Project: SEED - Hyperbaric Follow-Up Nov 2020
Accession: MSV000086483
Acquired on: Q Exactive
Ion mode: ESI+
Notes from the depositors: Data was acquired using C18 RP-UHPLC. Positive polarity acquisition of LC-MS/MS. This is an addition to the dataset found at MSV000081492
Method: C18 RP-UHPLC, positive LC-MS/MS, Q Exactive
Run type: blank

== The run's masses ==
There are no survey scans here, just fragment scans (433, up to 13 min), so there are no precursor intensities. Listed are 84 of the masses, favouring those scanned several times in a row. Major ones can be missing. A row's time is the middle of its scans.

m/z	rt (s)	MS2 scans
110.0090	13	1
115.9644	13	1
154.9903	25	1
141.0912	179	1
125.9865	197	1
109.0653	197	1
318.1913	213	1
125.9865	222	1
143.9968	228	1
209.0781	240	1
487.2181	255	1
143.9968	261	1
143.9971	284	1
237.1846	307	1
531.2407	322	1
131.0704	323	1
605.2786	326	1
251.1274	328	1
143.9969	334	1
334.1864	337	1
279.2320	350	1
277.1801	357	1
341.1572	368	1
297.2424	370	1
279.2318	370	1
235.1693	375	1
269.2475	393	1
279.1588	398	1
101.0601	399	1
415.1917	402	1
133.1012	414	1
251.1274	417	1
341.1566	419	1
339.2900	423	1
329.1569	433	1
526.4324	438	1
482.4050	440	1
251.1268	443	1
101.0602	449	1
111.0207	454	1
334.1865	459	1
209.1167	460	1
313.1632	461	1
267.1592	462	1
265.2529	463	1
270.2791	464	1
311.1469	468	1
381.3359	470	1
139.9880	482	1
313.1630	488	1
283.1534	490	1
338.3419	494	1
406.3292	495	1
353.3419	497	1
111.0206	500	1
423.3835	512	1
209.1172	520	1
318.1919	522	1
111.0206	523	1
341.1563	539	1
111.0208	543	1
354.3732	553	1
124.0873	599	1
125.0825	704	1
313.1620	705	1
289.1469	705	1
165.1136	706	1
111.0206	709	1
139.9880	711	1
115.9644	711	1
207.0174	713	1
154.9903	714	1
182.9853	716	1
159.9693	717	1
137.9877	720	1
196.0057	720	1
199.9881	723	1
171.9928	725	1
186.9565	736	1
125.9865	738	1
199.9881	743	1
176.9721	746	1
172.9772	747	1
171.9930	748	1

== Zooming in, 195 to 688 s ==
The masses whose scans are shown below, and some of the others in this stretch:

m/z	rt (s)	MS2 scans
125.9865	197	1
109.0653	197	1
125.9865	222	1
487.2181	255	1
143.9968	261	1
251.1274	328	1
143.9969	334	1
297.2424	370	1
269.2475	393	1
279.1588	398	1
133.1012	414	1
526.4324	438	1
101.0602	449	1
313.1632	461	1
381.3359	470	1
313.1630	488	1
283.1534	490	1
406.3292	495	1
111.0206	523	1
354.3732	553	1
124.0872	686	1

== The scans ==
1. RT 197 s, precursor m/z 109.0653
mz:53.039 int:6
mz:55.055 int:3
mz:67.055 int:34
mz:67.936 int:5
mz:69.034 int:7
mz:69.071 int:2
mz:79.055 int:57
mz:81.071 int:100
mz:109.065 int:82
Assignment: The ion is C7H9O+. Estimated probability 1.00.
Peak formulas, by exact mass: 53.039 C4H5+ (C3H4O lost); 67.055 C5H7+ (C2H2O lost); 69.034 C4H5O+ (C3H4 lost); 79.055 C6H7+ (CH2O lost); 81.071 C6H9+ (CO lost); 109.065 C7H9O+ precursor

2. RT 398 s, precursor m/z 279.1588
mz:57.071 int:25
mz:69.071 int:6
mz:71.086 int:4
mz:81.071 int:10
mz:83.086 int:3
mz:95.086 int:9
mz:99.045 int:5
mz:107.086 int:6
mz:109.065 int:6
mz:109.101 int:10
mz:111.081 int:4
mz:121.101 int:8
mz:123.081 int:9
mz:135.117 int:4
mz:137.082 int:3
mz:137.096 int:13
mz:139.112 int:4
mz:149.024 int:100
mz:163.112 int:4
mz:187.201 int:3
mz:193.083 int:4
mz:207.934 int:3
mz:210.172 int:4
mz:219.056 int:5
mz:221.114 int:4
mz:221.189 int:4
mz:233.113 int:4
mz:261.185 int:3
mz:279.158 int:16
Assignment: Likely formula C16H22O4 ([M+H]+, ion C16H23O4+). Estimated probability 1.00.
Peak formulas, by exact mass: 57.071 C4H9+; 69.071 C5H9+; 71.086 C5H11+; 81.071 C6H9+ (C10H14O4 lost); 95.086 C7H11+ (C9H12O4 lost); 99.045 C5H7O2+ (C11H16O2 lost); 107.086 C8H11+ (C8H12O4 lost); 109.065 C7H9O+ (C9H14O3 lost); 109.101 C8H13+ (C8H10O4 lost); 137.096 C9H13O+ (C7H10O3 lost); 139.112 C9H15O+ (C7H8O3 lost); 149.024 C8H5O3+ (C8H18O lost); 163.112 C11H15O+ (C5H8O3 lost); 279.158 C16H23O4+ precursor

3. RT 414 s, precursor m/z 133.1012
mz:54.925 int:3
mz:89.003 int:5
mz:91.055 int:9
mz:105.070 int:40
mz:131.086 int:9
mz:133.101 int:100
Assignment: The ion is C10H13+. Estimated probability 1.00.
Peak formulas, by exact mass: 91.055 C7H7+ (C3H6 lost); 105.070 C8H9+ (C2H4 lost); 133.101 C10H13+ precursor

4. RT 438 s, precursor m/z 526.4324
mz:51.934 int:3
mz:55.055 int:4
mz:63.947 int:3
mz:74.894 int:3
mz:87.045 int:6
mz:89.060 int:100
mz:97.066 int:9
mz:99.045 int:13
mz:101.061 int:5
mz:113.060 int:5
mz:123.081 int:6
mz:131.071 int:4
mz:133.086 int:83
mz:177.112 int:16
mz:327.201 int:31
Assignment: Likely formula C27H56O8 ([M+NH4]+, ion C27H60NO8+). Estimated probability 0.97.
Peak formulas, by exact mass: 87.045 C4H7O2+; 97.066 C6H9O+; 99.045 C5H7O2+; 101.061 C5H9O2+; 113.060 C6H9O2+; 131.071 C6H11O3+; 327.201 C14H31O8+ (C13H29N lost)
Possible structures for C27H56O8 [M+NH4]+ (probability): CCCCCCCCCCCCCOCCOCCOCCOCCOCCOCCOCCO 19%; CCCCCCCCCCCC(C)OCCOCCOCCOCCOCCOCCOCCO (in silico) 10%; other 71%

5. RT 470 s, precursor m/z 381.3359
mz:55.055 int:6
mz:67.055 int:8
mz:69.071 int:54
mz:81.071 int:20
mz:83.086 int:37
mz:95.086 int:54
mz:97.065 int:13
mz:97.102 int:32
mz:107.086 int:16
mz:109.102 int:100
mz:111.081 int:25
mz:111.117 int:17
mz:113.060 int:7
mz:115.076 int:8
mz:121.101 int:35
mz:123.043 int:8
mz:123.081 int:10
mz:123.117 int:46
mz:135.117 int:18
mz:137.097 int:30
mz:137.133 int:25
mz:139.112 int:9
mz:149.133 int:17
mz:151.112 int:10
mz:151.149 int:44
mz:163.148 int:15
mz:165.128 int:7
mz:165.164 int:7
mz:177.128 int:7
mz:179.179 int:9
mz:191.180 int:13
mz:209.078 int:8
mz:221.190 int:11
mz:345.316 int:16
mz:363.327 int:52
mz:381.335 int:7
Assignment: The ion is C24H45O3+. Estimated probability 0.94.
Peak formulas, by exact mass: 55.055 C4H7+; 67.055 C5H7+; 69.071 C5H9+; 81.071 C6H9+; 83.086 C6H11+; 95.086 C7H11+; 97.065 C6H9O+; 97.102 C7H13+; 107.086 C8H11+; 109.102 C8H13+; 111.081 C7H11O+; 111.117 C8H15+; 113.060 C6H9O2+; 115.076 C6H11O2+; 123.117 C9H15+; 135.117 C10H15+; 137.097 C9H13O+; 137.133 C10H17+; 139.112 C9H15O+; 149.133 C11H17+; 151.112 C10H15O+; 151.149 C11H19+; 163.148 C12H19+; 165.128 C11H17O+; 165.164 C12H21+; 177.128 C12H17O+; 179.179 C13H23+; 191.180 C14H23+ (C10H22O3 lost); 221.190 C15H25O+ (C9H20O2 lost); 345.316 C24H41O+ (2 H2O lost); 363.327 C24H43O2+ (H2O lost); 381.335 C24H45O3+ precursor

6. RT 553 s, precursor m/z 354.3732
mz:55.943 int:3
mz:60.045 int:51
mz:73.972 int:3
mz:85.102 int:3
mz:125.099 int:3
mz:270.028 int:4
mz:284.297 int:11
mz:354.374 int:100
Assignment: The ion is C23H48NO+. Estimated probability 0.98.
Peak formulas, by exact mass: 60.045 C2H6NO+; 85.102 C6H13+; 354.374 C23H48NO+ precursor

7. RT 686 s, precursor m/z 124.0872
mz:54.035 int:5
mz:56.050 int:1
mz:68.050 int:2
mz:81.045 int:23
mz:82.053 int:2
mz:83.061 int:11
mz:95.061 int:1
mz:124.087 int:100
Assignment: The ion is C6H10N3+. Estimated probability 1.00.
Peak formulas, by exact mass: 54.035 C3H4N+ (C3H6N2 lost); 68.050 C4H6N+ (C2H4N2 lost); 81.045 C4H5N2+ (C2H5N lost); 83.061 C4H7N2+ (C2H3N lost); 95.061 C5H7N2+ (CH3N lost); 124.087 C6H10N3+ precursor

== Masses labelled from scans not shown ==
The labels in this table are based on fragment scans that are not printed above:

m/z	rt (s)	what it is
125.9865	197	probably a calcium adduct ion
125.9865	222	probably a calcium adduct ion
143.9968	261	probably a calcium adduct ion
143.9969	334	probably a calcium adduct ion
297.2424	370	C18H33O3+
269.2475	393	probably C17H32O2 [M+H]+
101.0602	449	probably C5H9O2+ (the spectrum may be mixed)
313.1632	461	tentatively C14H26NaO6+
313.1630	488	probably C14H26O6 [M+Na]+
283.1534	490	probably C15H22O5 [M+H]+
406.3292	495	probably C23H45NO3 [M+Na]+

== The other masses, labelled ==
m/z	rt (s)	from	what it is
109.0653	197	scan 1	C7H9O+
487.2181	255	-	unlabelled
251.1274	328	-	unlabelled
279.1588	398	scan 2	probably C16H22O4 [M+H]+
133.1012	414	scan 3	C10H13+
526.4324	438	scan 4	probably C27H56O8 [M+NH4]+
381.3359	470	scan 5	C24H45O3+
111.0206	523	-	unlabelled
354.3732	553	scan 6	C23H48NO+
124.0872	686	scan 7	C6H10N3+